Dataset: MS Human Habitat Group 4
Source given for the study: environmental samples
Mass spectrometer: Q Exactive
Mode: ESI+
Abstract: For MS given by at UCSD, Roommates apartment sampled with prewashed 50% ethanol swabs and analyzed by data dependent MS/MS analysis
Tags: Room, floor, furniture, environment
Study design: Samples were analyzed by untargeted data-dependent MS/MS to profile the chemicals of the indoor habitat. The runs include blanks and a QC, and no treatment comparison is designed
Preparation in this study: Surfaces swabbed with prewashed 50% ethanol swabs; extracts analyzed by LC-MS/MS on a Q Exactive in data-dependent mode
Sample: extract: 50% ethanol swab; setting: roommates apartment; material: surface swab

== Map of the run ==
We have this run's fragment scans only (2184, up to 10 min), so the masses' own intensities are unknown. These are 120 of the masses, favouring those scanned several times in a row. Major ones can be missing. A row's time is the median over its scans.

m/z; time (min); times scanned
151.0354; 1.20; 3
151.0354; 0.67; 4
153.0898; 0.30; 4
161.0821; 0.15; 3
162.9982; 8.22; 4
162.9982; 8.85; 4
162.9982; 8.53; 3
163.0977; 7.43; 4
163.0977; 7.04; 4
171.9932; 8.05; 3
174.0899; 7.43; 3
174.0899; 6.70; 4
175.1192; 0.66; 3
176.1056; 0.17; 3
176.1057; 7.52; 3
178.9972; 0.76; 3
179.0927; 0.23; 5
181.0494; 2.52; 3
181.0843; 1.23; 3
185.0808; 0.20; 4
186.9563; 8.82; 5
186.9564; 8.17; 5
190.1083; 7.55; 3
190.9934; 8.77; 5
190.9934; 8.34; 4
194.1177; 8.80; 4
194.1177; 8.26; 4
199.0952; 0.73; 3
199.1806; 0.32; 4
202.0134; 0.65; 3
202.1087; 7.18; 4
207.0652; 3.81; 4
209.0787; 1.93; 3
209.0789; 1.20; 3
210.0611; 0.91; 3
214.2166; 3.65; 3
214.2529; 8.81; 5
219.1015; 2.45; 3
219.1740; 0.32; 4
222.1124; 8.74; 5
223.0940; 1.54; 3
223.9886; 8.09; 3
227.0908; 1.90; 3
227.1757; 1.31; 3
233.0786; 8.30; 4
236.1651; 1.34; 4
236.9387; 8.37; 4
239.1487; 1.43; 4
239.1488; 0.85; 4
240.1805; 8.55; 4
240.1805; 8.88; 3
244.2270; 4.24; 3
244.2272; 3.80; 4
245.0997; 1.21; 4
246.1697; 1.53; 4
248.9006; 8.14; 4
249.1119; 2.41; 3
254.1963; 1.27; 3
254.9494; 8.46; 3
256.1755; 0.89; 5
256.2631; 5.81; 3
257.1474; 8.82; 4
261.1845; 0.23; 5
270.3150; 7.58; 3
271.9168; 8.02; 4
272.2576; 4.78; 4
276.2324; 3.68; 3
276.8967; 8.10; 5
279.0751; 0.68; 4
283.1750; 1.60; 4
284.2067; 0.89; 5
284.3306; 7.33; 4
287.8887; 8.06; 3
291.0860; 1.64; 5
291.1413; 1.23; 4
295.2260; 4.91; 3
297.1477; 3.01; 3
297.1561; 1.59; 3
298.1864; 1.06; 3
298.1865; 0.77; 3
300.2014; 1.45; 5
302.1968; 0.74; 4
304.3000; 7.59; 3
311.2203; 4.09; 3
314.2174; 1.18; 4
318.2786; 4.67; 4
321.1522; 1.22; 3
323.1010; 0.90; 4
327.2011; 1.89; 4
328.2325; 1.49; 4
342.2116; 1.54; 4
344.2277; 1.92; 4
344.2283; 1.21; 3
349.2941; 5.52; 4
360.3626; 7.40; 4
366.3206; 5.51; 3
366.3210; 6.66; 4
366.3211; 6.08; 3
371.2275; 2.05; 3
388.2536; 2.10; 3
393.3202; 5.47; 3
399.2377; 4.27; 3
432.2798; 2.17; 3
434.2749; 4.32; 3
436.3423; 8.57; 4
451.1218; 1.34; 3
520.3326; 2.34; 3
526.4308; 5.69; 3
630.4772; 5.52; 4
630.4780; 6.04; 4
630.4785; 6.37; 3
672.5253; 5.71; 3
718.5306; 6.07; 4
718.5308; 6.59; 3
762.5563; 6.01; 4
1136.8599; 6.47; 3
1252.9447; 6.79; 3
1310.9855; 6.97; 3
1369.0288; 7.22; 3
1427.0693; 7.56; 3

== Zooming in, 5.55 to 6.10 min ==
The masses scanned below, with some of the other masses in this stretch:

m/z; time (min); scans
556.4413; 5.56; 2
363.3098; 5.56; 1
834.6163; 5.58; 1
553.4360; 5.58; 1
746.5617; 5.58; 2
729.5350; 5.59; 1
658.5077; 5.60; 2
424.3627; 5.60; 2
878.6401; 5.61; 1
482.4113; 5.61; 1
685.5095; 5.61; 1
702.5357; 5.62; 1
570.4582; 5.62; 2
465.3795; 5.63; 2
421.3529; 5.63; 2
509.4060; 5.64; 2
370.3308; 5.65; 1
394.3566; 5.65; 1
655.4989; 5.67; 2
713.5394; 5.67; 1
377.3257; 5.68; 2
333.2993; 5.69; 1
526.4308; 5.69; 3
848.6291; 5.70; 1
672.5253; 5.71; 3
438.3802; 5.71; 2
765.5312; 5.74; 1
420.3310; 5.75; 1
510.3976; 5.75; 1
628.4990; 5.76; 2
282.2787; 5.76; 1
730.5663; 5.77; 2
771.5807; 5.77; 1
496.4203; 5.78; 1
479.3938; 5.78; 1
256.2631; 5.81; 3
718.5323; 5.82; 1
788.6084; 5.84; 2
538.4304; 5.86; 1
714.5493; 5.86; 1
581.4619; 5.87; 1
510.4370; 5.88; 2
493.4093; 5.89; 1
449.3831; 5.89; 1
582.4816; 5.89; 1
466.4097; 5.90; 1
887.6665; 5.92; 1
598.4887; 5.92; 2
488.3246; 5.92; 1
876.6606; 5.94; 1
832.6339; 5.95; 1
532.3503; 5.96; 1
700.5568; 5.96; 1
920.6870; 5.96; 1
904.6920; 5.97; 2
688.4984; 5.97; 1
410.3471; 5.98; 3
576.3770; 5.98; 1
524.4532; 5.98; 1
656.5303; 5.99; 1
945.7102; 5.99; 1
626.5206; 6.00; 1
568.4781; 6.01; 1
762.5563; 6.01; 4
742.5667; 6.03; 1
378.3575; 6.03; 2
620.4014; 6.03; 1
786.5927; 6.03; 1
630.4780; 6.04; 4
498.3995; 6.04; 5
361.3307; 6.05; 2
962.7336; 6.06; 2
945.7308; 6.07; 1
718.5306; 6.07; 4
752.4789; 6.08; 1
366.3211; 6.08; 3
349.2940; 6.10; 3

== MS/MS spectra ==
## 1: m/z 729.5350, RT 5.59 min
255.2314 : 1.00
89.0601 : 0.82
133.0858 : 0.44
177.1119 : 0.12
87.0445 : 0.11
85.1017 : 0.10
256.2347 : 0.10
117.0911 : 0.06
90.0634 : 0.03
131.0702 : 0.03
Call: Best ion formula, uncertain: C37H77O13+. Class: Organooxygen compounds. This scan alone may not settle the call.
Fragment ions:
- 85.1017 C6H13+
- 87.0445 C4H7O2+
- 89.0601 C4H9O2+
- 117.0911 C6H13O2+
- 177.1119 C8H17O4+
- 255.2314 C16H31O2+

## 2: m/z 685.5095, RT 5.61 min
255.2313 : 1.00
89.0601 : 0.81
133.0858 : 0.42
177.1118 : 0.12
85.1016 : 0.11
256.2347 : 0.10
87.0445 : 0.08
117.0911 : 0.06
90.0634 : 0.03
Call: The ion is C35H73O12+. This ion alone may not settle the call.
Fragment ions:
- 85.1016 C6H13+
- 87.0445 C4H7O2+
- 89.0601 C4H9O2+
- 117.0911 C6H13O2+
- 177.1118 C8H17O4+
- 255.2313 C16H31O2+

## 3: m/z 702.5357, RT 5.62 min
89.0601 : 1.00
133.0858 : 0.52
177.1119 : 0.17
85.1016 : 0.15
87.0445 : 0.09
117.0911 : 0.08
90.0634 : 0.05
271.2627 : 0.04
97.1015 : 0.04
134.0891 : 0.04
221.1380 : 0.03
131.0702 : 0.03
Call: Ion C35H76NO12+, likely [M+NH4]+ of C35H72O12; structure open. Class: Organooxygen compounds.
Fragment ions:
- 85.1016 C6H13+
- 87.0445 C4H7O2+
- 89.0601 C4H9O2+
- 117.0911 C6H13O2+
- 177.1119 C8H17O4+
- 271.2627 C17H35O2+

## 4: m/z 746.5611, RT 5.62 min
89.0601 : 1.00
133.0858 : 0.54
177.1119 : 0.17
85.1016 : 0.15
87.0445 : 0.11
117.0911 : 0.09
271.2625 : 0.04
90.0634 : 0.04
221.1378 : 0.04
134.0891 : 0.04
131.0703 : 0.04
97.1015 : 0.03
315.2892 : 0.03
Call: Tentatively CCCCCCCCCCCCCOCCOCCOCCOCCOCCOCCOCCOCCOCCOCCOCCOCCO or a related isomer (C37H76O13, [M+NH4]+).
Fragment ions:
- 85.1016 C6H13+
- 87.0445 C4H7O2+
- 89.0601 C4H9O2+
- 117.0911 C6H13O2+
- 177.1119 C8H17O4+
- 221.1378 C10H21O5+
- 271.2625 C17H35O2+
Ranked candidates for C37H76O13 [M+NH4]+:
- CCCCCCCCCCCCCOCCOCCOCCOCCOCCOCCOCCOCCOCCOCCOCCOCCO 0.37
- CC(C)CCCCCCCCCCOCCOCCOCCOCCOCCOCCOCCOCCOCCOCCOCCOCCO 0.04
- none of these 0.59

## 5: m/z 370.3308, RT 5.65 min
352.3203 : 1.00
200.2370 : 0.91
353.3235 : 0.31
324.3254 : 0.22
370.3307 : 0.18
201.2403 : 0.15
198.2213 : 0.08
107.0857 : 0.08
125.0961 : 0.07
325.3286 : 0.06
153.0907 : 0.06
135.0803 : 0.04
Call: Ion C22H44NO3+, likely [M+H]+ of C22H43NO3; structure open.
Fragment ions:
- 107.0857 C8H11+
- 125.0961 C8H13O+
- 153.0907 C9H13O2+
- 198.2213 C13H28N+ loss of C9H16O3
- 200.2370 C13H30N+ loss of C9H14O3
- 324.3254 C21H42NO+ loss of CH2O2
- 352.3203 C22H42NO2+ loss of H2O
- 370.3307 C22H44NO3+ precursor

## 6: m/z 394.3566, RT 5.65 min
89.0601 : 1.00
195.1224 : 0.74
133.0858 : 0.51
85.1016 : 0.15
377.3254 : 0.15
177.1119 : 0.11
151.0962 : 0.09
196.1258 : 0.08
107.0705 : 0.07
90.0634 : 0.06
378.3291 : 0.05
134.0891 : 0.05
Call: Fragments with one fitting formula: 107.0705 C4H11O3+, 89.0601 C4H9O2+, 85.1016 C6H13+. Commonly read as 89.0601 (polyethylene glycol unit), though other structures fit. No confident formula. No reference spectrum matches.

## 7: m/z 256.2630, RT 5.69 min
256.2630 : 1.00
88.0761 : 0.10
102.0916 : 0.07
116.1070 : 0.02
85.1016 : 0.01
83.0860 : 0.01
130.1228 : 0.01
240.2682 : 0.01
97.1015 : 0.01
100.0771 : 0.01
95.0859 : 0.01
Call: [M+H]+ of C16H33NO. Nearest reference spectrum Palmitamide, CCCCCCCCCCCCCCCC(N)=O; the fit is partial, so an isomer is as likely. The spectrum does not place double bonds or branches.
Fragment ions:
- 83.0860 C6H11+ loss of C10H23NO
- 85.1016 C6H13+ loss of C10H21NO
- 88.0761 C4H10NO+ loss of C12H24
- 95.0859 C7H11+
- 97.1015 C7H13+ loss of C9H21NO
- 102.0916 C5H12NO+ loss of C11H22
- 116.1070 C6H14NO+ loss of C10H20
- 130.1228 C7H16NO+ loss of C9H18
- 256.2630 C16H34NO+ precursor

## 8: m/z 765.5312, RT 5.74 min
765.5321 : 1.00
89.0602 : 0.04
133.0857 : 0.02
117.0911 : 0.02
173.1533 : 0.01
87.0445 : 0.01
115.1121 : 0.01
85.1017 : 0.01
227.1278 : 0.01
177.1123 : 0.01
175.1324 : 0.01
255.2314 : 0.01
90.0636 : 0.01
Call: Ion C38H78NaO13+, likely [M+Na]+ of C38H78O13; structure open. Class: Organooxygen compounds. This ion alone may not settle the call.
Fragment ions:
- 85.1017 C6H13+
- 87.0445 C4H7O2+
- 89.0602 C4H9O2+
- 115.1121 C7H15O+
- 117.0911 C6H13O2+
- 173.1533 C10H21O2+
- 175.1324 C9H19O3+
- 177.1123 C8H17O4+
- 227.1278 C12H19O4+
- 255.2314 C16H31O2+
- 765.5321 C38H78NaO13+ precursor

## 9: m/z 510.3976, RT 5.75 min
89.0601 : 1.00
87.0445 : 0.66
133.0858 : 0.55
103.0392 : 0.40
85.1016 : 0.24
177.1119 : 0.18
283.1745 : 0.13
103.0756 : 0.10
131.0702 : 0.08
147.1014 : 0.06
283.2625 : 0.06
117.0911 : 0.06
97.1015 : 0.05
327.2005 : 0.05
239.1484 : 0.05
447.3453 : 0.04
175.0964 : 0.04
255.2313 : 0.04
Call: Ion C26H56NO8+, likely [M+NH4]+ of C26H52O8; structure open.
Fragment ions:
- 85.1016 C6H13+
- 87.0445 C4H7O2+
- 89.0601 C4H9O2+
- 97.1015 C7H13+
- 103.0392 C4H7O3+
- 103.0756 C5H11O2+
- 117.0911 C6H13O2+
- 131.0702 C6H11O3+
- 147.1014 C7H15O3+
- 175.0964 C8H15O4+
- 177.1119 C8H17O4+
- 239.1484 C10H23O6+
- 255.2313 C16H31O2+
- 283.1745 C12H27O7+
- 327.2005 C14H31O8+ loss of C12H25N
Ranked candidates for C26H52O8 [M+NH4]+:
- CCCCCCCCCCCCCCOCCOCCOCCOCCOCCOCC(=O)O 0.13
- none of these 0.87

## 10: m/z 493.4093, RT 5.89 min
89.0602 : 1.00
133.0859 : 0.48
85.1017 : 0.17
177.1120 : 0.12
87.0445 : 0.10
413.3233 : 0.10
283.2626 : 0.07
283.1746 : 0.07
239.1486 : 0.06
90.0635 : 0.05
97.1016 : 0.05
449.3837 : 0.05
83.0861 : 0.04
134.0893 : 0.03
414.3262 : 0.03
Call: Tentatively CCCCCCCCCCCCCCCOCCOCCOCCOCCOCCOCCO or a related isomer (C27H56O7, [M+H]+). Class: Organooxygen compounds.
Fragment ions:
- 85.1017 C6H13+
- 87.0445 C4H7O2+
- 97.1016 C7H13+
- 239.1486 C10H23O6+
- 283.1746 C12H27O7+
- 449.3837 C25H53O6+ loss of C2H4O

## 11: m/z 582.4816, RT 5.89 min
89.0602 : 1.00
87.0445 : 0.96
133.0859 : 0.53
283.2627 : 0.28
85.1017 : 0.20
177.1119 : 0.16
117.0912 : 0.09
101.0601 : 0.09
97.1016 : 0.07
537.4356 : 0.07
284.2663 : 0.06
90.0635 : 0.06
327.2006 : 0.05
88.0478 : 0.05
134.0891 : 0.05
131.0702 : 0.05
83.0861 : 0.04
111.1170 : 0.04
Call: Fragments with one fitting formula: 117.0912 C6H13O2+, 101.0601 C5H9O2+, 97.1016 C7H13+, 89.0602 C4H9O2+, 87.0445 C4H7O2+, 85.1017 C6H13+. Commonly read as 89.0602 (polyethylene glycol unit), though other structures fit. No confident formula. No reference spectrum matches.

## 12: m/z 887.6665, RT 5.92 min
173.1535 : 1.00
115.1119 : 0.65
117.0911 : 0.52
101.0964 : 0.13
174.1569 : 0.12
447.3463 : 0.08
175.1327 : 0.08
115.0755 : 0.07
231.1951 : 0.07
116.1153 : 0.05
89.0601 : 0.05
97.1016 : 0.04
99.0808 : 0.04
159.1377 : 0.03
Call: Best ion formula, uncertain: C46H95O15+. This ion alone may not settle the call.
Fragment ions:
- 89.0601 C4H9O2+
- 97.1016 C7H13+
- 101.0964 C6H13O+
- 115.0755 C6H11O2+
- 115.1119 C7H15O+
- 117.0911 C6H13O2+
- 173.1535 C10H21O2+
- 175.1327 C9H19O3+
- 231.1951 C13H27O3+
- 447.3463 C28H47O4+

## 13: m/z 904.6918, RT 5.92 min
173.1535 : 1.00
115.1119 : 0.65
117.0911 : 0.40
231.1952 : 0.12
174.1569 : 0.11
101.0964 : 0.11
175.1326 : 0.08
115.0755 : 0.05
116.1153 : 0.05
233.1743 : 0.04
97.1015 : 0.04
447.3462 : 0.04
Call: Best ion formula, uncertain: C46H98NO15+. Class: Organooxygen compounds.
Fragment ions:
- 101.0964 C6H13O+
- 115.0755 C6H11O2+
- 115.1119 C7H15O+
- 117.0911 C6H13O2+
- 173.1535 C10H21O2+
- 175.1326 C9H19O3+
- 231.1952 C13H27O3+
Ranked candidates for C46H94O15 [M+NH4]+:
- CCCCOCC(C)OCC(C)OCC(C)OCC(C)OCC(C)OCC(C)OCC(C)OCC(C)OCC(C)OCC(C)OCC(C)OCC(C)OCC(C)OCC(C)O 0.43
- CCCCOC(C)COC(C)COC(C)COC(C)COC(C)COC(C)COC(C)COC(C)COC(C)COC(C)COC(C)COC(C)COC(C)COC(C)CO 0.09
- none of these 0.48

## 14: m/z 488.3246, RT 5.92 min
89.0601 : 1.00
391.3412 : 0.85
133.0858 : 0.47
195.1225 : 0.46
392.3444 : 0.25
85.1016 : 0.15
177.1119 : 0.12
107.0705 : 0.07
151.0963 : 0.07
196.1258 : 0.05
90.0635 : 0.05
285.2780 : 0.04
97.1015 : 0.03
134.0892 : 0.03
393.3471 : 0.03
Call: [M+NH4]+ of C22H46O8S; probably CCCCCCCCCCCCCCOCCOCCOCCOCCOS(=O)(=O)O or a near isomer.
Fragment ions:
- 85.1016 C6H13+
- 89.0601 C4H9O2+
- 107.0705 C4H11O3+
- 151.0963 C6H15O4+
- 177.1119 C8H17O4+
- 195.1225 C8H19O5+
- 391.3412 C22H47O5+ loss of H3NO3S

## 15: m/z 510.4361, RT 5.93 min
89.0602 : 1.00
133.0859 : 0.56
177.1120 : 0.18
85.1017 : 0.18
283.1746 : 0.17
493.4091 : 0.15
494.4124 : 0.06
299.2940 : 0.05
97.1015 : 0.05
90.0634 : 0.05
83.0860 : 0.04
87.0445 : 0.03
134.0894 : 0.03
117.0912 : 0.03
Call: Appears at about the same time as scan 10, and the two masses fit one molecule, C27H56O7, as [M+H]+ there and [M+NH4]+ here. Tentatively CCCCCCCCCCCCCCCOCCOCCOCCOCCOCCOCCO or a related isomer (C27H56O7, [M+NH4]+). Class: Organooxygen compounds.
Fragment ions:
- 83.0860 C6H11+
- 85.1017 C6H13+
- 97.1015 C7H13+
- 283.1746 C12H27O7+
- 493.4091 C27H57O7+ loss of NH3

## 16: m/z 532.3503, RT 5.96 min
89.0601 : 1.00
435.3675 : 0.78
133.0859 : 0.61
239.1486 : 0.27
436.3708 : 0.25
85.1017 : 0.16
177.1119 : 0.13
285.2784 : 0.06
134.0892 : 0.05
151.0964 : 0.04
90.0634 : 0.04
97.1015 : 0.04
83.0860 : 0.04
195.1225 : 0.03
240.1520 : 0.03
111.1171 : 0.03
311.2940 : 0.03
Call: Tentatively CCCCCCCCCCCCCCOCCOCCOCCOCCOCCOS(=O)(=O)O or a related isomer (C24H50O9S, [M+NH4]+). Class: Organic sulfuric acids and derivatives.
Fragment ions:
- 85.1017 C6H13+
- 89.0601 C4H9O2+
- 97.1015 C7H13+
- 151.0964 C6H15O4+
- 177.1119 C8H17O4+
- 239.1486 C10H23O6+
- 285.2784 C18H37O2+
- 435.3675 C24H51O6+ loss of H3NO3S

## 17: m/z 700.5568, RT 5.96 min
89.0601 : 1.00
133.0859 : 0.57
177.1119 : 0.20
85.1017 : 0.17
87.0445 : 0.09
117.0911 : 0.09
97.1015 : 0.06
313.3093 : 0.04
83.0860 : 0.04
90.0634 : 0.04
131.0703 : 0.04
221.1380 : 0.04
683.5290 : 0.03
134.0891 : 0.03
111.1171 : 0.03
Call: Tentatively CCCCCCCCCCCCCCCCOCCOCCOCCOCCOCCOCCOCCOCCOCCOCCO or a related isomer (C36H74O11, [M+NH4]+). Class: Organooxygen compounds.
Fragment ions:
- 83.0860 C6H11+
- 85.1017 C6H13+
- 87.0445 C4H7O2+
- 89.0601 C4H9O2+
- 97.1015 C7H13+
- 117.0911 C6H13O2+
- 131.0703 C6H11O3+
- 177.1119 C8H17O4+
- 313.3093 C20H41O2+

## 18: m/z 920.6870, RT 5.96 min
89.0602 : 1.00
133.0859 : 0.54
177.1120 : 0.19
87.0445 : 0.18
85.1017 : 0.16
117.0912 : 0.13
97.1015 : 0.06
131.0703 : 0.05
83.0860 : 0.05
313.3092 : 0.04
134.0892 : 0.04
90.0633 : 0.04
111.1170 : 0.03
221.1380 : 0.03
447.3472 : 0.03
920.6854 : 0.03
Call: Tentatively CCCCCCCCCCCCCCCCOCCOCCOCCOCCOCCOCCOCCOCCOCCOCCOCCOCCOCCOCCOCCO or a related isomer (C46H94O16, [M+NH4]+).
Fragment ions:
- 83.0860 C6H11+
- 85.1017 C6H13+
- 87.0445 C4H7O2+
- 89.0602 C4H9O2+
- 97.1015 C7H13+
- 117.0912 C6H13O2+
- 131.0703 C6H11O3+
- 177.1120 C8H17O4+
- 313.3092 C20H41O2+
- 920.6854 C46H98NO16+ precursor
Ranked candidates for C46H94O16 [M+NH4]+:
- CCCCCCCCCCCCCCCCOCCOCCOCCOCCOCCOCCOCCOCCOCCOCCOCCOCCOCCOCCOCCO 0.37
- none of these 0.63

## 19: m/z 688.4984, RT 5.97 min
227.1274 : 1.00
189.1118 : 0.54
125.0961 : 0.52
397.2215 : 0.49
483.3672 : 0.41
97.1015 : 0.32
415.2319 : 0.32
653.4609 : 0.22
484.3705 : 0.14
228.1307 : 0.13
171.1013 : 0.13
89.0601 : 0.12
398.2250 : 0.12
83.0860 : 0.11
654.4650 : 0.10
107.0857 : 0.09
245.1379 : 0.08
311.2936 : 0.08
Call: Best ion formula, uncertain: C37H70NO10+.
Fragment ions:
- 83.0860 C6H11+
- 97.1015 C7H13+
- 107.0857 C8H11+
- 125.0961 C8H13O+
- 171.1013 C9H15O3+
- 189.1118 C9H17O4+
- 227.1274 C12H19O4+
- 245.1379 C12H21O5+
- 311.2936 C20H39O2+
- 415.2319 C21H35O8+
- 483.3672 C28H51O6+
- 653.4609 C37H65O9+ loss of H2O + NH3

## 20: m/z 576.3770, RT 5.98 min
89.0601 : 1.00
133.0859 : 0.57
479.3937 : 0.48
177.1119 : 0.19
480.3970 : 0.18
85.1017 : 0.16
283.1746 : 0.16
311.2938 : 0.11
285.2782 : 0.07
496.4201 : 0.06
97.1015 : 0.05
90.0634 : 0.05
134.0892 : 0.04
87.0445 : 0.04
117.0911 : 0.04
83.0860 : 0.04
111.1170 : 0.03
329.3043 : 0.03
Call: Tentatively CCCCCCCCCCCCCCOCCOCCOCCOCCOCCOCCOS(=O)(=O)O or a related isomer (C26H54O10S, [M+NH4]+). Class: Organic sulfuric acids and derivatives.
Fragment ions:
- 85.1017 C6H13+
- 87.0445 C4H7O2+
- 89.0601 C4H9O2+
- 97.1015 C7H13+
- 177.1119 C8H17O4+
- 283.1746 C12H27O7+
- 285.2782 C18H37O2+
- 311.2938 C20H39O2+
- 479.3937 C26H55O7+ loss of H3NO3S

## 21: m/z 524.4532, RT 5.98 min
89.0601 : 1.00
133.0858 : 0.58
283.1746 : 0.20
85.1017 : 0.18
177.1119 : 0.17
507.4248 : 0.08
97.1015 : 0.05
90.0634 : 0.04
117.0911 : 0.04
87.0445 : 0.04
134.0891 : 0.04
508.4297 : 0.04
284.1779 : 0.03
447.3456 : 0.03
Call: Tentatively CCCCCCCCCCCCCCCCOCCOCCOCCOCCOCCOCCO or a related isomer (C28H58O7, [M+NH4]+). Class: Organooxygen compounds.
Fragment ions:
- 85.1017 C6H13+
- 87.0445 C4H7O2+
- 97.1015 C7H13+
- 117.0911 C6H13O2+
- 283.1746 C12H27O7+
- 507.4248 C28H59O7+ loss of NH3

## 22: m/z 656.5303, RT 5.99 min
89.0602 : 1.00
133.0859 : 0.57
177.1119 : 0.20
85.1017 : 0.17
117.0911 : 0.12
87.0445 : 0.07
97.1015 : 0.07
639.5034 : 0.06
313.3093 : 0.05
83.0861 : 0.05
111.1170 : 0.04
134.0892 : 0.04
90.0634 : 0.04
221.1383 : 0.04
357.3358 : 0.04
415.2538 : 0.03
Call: Tentatively CCCCCCCCCCCCCCCCOCCOCCOCCOCCOCCOCCOCCOCCOCCO or a related isomer (C34H70O10, [M+NH4]+). Class: Organooxygen compounds.
Fragment ions:
- 83.0861 C6H11+
- 85.1017 C6H13+
- 87.0445 C4H7O2+
- 97.1015 C7H13+
- 111.1170 C8H15+
- 117.0911 C6H13O2+
- 313.3093 C20H41O2+
- 639.5034 C34H71O10+ loss of NH3

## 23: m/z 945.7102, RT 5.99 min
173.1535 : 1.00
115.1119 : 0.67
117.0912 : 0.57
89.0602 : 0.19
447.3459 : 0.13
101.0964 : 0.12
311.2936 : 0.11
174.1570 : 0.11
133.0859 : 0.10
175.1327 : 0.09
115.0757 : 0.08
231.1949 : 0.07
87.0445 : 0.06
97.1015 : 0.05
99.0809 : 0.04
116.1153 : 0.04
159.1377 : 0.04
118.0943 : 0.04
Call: Best ion formula, uncertain: C49H101O16+. This ion alone may not settle the call.
Fragment ions:
- 87.0445 C4H7O2+
- 89.0602 C4H9O2+
- 97.1015 C7H13+
- 99.0809 C6H11O+
- 101.0964 C6H13O+
- 115.0757 C6H11O2+
- 115.1119 C7H15O+
- 117.0912 C6H13O2+
- 173.1535 C10H21O2+
- 175.1327 C9H19O3+
- 231.1949 C13H27O3+
- 311.2936 C20H39O2+
- 447.3459 C28H47O4+

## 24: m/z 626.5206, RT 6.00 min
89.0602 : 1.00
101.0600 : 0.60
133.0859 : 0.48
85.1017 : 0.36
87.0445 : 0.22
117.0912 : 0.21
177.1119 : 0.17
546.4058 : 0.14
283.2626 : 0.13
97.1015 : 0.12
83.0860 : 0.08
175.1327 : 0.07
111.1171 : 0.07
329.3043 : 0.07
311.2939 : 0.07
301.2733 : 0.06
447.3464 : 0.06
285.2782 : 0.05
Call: Ion C33H72NO9+, likely [M+NH4]+ of C33H68O9; structure open. Class: Organooxygen compounds. This scan alone may not settle the call.
Fragment ions:
- 83.0860 C6H11+
- 85.1017 C6H13+
- 87.0445 C4H7O2+
- 97.1015 C7H13+
- 101.0600 C5H9O2+
- 111.1171 C8H15+
- 117.0912 C6H13O2+
- 175.1327 C9H19O3+
- 283.2626 C18H35O2+
- 285.2782 C18H37O2+
- 301.2733 C18H37O3+
- 311.2939 C20H39O2+
- 329.3043 C20H41O3+

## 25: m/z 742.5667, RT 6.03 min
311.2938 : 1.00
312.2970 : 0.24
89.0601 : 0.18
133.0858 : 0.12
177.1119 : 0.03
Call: Tentatively CCCCCCCCCCCCCCCCCC(=O)OCCOCCOCCOCCOCCOCCOCCOCCOCCOCCO or a related isomer (C38H76O12, [M+NH4]+). Class: Fatty Acyls.
Fragment ions:
- 89.0601 C4H9O2+
- 311.2938 C20H39O2+

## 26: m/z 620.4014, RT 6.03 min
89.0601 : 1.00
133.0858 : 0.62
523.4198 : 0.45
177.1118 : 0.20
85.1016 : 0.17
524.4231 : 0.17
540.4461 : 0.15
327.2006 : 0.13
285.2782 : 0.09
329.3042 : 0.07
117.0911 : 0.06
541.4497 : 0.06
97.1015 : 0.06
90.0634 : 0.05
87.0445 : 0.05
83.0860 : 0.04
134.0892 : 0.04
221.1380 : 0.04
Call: [M+NH4]+ of C28H58O11S; probably CCCCCCCCCCCCCCOCCOCCOCCOCCOCCOCCOCCOS(=O)(=O)O or a near isomer.
Fragment ions:
- 83.0860 C6H11+
- 85.1016 C6H13+
- 87.0445 C4H7O2+
- 89.0601 C4H9O2+
- 97.1015 C7H13+
- 117.0911 C6H13O2+
- 177.1118 C8H17O4+
- 285.2782 C18H37O2+
- 327.2006 C14H31O8+
- 329.3042 C20H41O3+
- 523.4198 C28H59O8+ loss of H3NO3S

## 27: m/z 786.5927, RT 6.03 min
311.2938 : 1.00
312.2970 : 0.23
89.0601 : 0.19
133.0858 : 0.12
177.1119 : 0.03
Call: Tentatively CCCCCCCCCCCCCCCCCC(=O)OCCOCCOCCOCCOCCOCCOCCOCCOCCOCCOCCO or a related isomer (C40H80O13, [M+NH4]+). Class: Fatty Acyls.
Fragment ions:
- 89.0601 C4H9O2+
- 311.2938 C20H39O2+

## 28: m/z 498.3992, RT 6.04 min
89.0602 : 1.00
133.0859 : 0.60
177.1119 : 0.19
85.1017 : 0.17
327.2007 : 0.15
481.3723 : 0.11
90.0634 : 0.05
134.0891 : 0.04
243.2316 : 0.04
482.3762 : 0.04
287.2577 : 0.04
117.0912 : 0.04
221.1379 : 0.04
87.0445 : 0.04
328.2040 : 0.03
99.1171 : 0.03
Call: Tentatively CCCCCCCCCCCOCCOCCOCCOCCOCCOCCOCCO or a related isomer (C25H52O8, [M+NH4]+). Class: Organooxygen compounds.
Fragment ions:
- 85.1017 C6H13+
- 89.0602 C4H9O2+
- 117.0912 C6H13O2+
- 177.1119 C8H17O4+
- 243.2316 C15H31O2+
- 327.2007 C14H31O8+ loss of C11H25N
- 481.3723 C25H53O8+ loss of NH3

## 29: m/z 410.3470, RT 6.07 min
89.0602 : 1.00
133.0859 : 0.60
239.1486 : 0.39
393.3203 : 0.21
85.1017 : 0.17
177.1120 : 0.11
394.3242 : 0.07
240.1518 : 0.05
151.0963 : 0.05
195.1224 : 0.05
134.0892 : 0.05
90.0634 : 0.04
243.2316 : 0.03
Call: Tentatively 2-[2-[2-[2-(2-undecoxyethoxy)ethoxy]ethoxy]ethoxy]ethanol, CCCCCCCCCCCOCCOCCOCCOCCOCCO or a related isomer (C21H44O6, [M+NH4]+). Class: Organooxygen compounds.
Fragment ions:
- 85.1017 C6H13+
- 151.0963 C6H15O4+
- 195.1224 C8H19O5+
- 239.1486 C10H23O6+ loss of C11H25N
- 393.3203 C21H45O6+ loss of NH3

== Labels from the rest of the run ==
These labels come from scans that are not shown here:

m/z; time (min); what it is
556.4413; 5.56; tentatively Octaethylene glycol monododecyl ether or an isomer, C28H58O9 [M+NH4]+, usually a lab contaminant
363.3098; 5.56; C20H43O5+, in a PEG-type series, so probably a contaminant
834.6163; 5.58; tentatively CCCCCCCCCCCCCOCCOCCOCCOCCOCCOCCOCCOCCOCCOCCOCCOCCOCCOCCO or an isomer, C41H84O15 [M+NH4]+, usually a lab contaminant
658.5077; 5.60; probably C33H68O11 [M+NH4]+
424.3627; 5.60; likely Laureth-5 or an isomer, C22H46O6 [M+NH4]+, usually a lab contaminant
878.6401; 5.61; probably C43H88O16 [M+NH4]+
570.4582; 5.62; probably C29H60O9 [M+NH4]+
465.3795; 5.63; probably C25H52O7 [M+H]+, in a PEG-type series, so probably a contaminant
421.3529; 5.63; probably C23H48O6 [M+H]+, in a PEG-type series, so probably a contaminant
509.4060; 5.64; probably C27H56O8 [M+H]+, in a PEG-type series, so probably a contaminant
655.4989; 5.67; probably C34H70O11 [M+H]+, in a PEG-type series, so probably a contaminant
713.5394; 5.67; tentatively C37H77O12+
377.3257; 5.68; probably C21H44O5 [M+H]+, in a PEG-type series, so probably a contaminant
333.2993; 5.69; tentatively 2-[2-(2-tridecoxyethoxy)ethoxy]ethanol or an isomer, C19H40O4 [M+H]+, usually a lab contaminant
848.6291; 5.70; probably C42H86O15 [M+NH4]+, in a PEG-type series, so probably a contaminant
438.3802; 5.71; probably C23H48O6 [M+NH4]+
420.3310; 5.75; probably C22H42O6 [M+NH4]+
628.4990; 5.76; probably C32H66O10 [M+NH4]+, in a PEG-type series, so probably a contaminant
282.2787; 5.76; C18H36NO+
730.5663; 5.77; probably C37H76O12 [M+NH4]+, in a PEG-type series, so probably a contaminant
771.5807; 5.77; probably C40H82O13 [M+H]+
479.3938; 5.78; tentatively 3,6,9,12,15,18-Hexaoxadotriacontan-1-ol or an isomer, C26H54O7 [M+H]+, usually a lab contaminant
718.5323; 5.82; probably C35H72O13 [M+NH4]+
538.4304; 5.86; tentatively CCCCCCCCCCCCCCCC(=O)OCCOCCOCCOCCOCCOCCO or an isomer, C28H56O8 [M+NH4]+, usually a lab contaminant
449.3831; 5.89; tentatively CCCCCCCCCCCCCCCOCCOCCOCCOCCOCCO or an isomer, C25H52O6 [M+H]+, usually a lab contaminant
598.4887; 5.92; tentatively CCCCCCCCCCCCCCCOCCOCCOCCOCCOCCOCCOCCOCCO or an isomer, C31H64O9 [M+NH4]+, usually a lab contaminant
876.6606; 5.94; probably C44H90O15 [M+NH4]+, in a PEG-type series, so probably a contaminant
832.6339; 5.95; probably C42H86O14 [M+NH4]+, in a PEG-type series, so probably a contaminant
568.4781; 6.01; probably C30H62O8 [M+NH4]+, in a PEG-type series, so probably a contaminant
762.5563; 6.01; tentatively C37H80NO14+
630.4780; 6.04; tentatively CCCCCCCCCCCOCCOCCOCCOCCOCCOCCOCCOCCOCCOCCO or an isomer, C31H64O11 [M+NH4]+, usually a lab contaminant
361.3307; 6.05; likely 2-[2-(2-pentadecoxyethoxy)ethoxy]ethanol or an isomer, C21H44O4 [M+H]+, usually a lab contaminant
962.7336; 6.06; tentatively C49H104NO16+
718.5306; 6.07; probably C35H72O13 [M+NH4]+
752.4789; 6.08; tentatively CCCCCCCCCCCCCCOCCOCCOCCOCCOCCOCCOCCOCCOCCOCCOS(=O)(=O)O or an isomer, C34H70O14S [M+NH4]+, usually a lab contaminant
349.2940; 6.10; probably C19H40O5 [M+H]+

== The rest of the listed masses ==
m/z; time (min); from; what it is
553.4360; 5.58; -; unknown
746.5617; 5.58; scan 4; tentatively CCCCCCCCCCCCCOCCOCCOCCOCCOCCOCCOCCOCCOCCOCCOCCOCCO or an isomer, C37H76O13 [M+NH4]+, usually a lab contaminant
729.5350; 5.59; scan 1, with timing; probably [M+H]+ of the molecule that gives 746.5617 (C37H76O13), usually a lab contaminant
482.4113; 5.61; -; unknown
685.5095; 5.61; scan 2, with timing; probably [M+H]+ of the molecule that gives 702.5357 (C35H72O12)
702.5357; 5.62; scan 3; probably C35H72O12 [M+NH4]+
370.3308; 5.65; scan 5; probably C22H43NO3 [M+H]+
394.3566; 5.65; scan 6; unknown
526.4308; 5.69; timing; probably [M+NH4]+ of the molecule that gives 509.4060 (C27H56O8), in a PEG-type series, so probably a contaminant
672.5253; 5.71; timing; probably [M+NH4]+ of the molecule that gives 655.4989 (C34H70O11), in a PEG-type series, so probably a contaminant
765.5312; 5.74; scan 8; probably C38H78O13 [M+Na]+
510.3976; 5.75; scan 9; probably C26H52O8 [M+NH4]+
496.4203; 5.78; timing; probably [M+NH4]+ of the molecule that gives 479.3938 (tentatively 3,6,9,12,15,18-Hexaoxadotriacontan-1-ol or an isomer), usually a lab contaminant
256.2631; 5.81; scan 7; tentatively Palmitamide or an isomer, C16H33NO [M+H]+, usually a lab contaminant
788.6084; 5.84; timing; probably [M+NH4]+ of the molecule that gives 771.5807 (C40H82O13)
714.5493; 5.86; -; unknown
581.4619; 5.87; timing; probably [M+H]+ of the molecule that gives 598.4887 (tentatively CCCCCCCCCCCCCCCOCCOCCOCCOCCOCCOCCOCCOCCO or an isomer), usually a lab contaminant
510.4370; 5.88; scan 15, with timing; probably [M+NH4]+ of the molecule that gives 493.4093 (tentatively CCCCCCCCCCCCCCCOCCOCCOCCOCCOCCOCCO or an isomer), usually a lab contaminant
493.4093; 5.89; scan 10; tentatively CCCCCCCCCCCCCCCOCCOCCOCCOCCOCCOCCO or an isomer, C27H56O7 [M+H]+, usually a lab contaminant
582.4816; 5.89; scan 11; unknown
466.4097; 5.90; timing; probably [M+NH4]+ of the molecule that gives 449.3831 (tentatively CCCCCCCCCCCCCCCOCCOCCOCCOCCOCCO or an isomer), usually a lab contaminant
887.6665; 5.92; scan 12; tentatively C46H95O15+
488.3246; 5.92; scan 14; likely CCCCCCCCCCCCCCOCCOCCOCCOCCOS(=O)(=O)O or an isomer, C22H46O8S [M+NH4]+, usually a lab contaminant
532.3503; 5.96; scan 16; tentatively CCCCCCCCCCCCCCOCCOCCOCCOCCOCCOS(=O)(=O)O or an isomer, C24H50O9S [M+NH4]+, usually a lab contaminant
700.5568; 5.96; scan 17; tentatively CCCCCCCCCCCCCCCCOCCOCCOCCOCCOCCOCCOCCOCCOCCOCCO or an isomer, C36H74O11 [M+NH4]+, usually a lab contaminant
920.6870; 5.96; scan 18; tentatively CCCCCCCCCCCCCCCCOCCOCCOCCOCCOCCOCCOCCOCCOCCOCCOCCOCCOCCOCCOCCO or an isomer, C46H94O16 [M+NH4]+, usually a lab contaminant
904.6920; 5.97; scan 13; tentatively C46H98NO15+
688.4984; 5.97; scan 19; tentatively C37H70NO10+
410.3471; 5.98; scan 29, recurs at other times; tentatively 2-[2-[2-[2-(2-undecoxyethoxy)ethoxy]ethoxy]ethoxy]ethanol or an isomer, C21H44O6 [M+NH4]+, usually a lab contaminant (perhaps background, or a peak's tail)
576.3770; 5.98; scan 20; tentatively CCCCCCCCCCCCCCOCCOCCOCCOCCOCCOCCOS(=O)(=O)O or an isomer, C26H54O10S [M+NH4]+, usually a lab contaminant
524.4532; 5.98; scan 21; tentatively CCCCCCCCCCCCCCCCOCCOCCOCCOCCOCCOCCO or an isomer, C28H58O7 [M+NH4]+, usually a lab contaminant
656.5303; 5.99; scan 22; tentatively CCCCCCCCCCCCCCCCOCCOCCOCCOCCOCCOCCOCCOCCOCCO or an isomer, C34H70O10 [M+NH4]+, usually a lab contaminant
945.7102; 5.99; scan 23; tentatively C49H101O16+
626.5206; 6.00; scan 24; probably C33H68O9 [M+NH4]+
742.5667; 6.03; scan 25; tentatively CCCCCCCCCCCCCCCCCC(=O)OCCOCCOCCOCCOCCOCCOCCOCCOCCOCCO or an isomer, C38H76O12 [M+NH4]+, usually a lab contaminant
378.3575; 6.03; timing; probably [M+NH4]+ of the molecule that gives 361.3307 (likely 2-[2-(2-pentadecoxyethoxy)ethoxy]ethanol or an isomer), usually a lab contaminant
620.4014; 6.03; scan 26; likely CCCCCCCCCCCCCCOCCOCCOCCOCCOCCOCCOCCOS(=O)(=O)O or an isomer, C28H58O11S [M+NH4]+, usually a lab contaminant
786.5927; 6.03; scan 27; tentatively CCCCCCCCCCCCCCCCCC(=O)OCCOCCOCCOCCOCCOCCOCCOCCOCCOCCOCCO or an isomer, C40H80O13 [M+NH4]+, usually a lab contaminant
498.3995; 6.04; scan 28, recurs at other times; tentatively CCCCCCCCCCCOCCOCCOCCOCCOCCOCCOCCO or an isomer, C25H52O8 [M+NH4]+, usually a lab contaminant (perhaps background, or a peak's tail)
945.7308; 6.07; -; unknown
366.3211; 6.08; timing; probably [M+NH4]+ of the molecule that gives 349.2940 (C19H40O5)

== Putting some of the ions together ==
- At 5.58 min, 2 masses probably come from one molecule, tentatively CCCCCCCCCCCCCOCCOCCOCCOCCOCCOCCOCCOCCOCCOCCOCCOCCO or an isomer (C37H76O13), usually a lab contaminant: 746.5617 [M+NH4]+ and 729.5350 [M+H]+.
- At 5.62 min, 2 masses probably come from one molecule, C35H72O12: 702.5357 [M+NH4]+ and 685.5095 [M+H]+.
- At 5.64 min, 2 masses probably come from one molecule, C27H56O8, in a PEG-type series, so probably a contaminant: 509.4060 [M+H]+ and 526.4308 [M+NH4]+.
- At 5.67 min, 2 masses probably come from one molecule, C34H70O11, in a PEG-type series, so probably a contaminant: 655.4989 [M+H]+ and 672.5253 [M+NH4]+.
- At 5.77 min, 2 masses probably come from one molecule, C40H82O13: 771.5807 [M+H]+ and 788.6084 [M+NH4]+.
- At 5.78 min, 2 masses probably come from one molecule, tentatively 3,6,9,12,15,18-Hexaoxadotriacontan-1-ol or an isomer (C26H54O7), usually a lab contaminant: 479.3938 [M+H]+ and 496.4203 [M+NH4]+.
- At 5.89 min, 2 masses probably come from one molecule, tentatively CCCCCCCCCCCCCCCOCCOCCOCCOCCOCCOCCO or an isomer (C27H56O7), usually a lab contaminant: 493.4093 [M+H]+ and 510.4370 [M+NH4]+.
- At 5.89 min, 2 masses probably come from one molecule, tentatively CCCCCCCCCCCCCCCOCCOCCOCCOCCOCCO or an isomer (C25H52O6), usually a lab contaminant: 449.3831 [M+H]+ and 466.4097 [M+NH4]+.
- At 5.92 min, 2 masses probably come from one molecule, tentatively CCCCCCCCCCCCCCCOCCOCCOCCOCCOCCOCCOCCOCCO or an isomer (C31H64O9), usually a lab contaminant: 598.4887 [M+NH4]+ and 581.4619 [M+H]+.
- At 6.05 min, 2 masses probably come from one molecule, likely 2-[2-(2-pentadecoxyethoxy)ethoxy]ethanol or an isomer (C21H44O4), usually a lab contaminant: 361.3307 [M+H]+ and 378.3575 [M+NH4]+.
- At 6.10 min, 2 masses probably come from one molecule, C19H40O5: 349.2940 [M+H]+ and 366.3211 [M+NH4]+.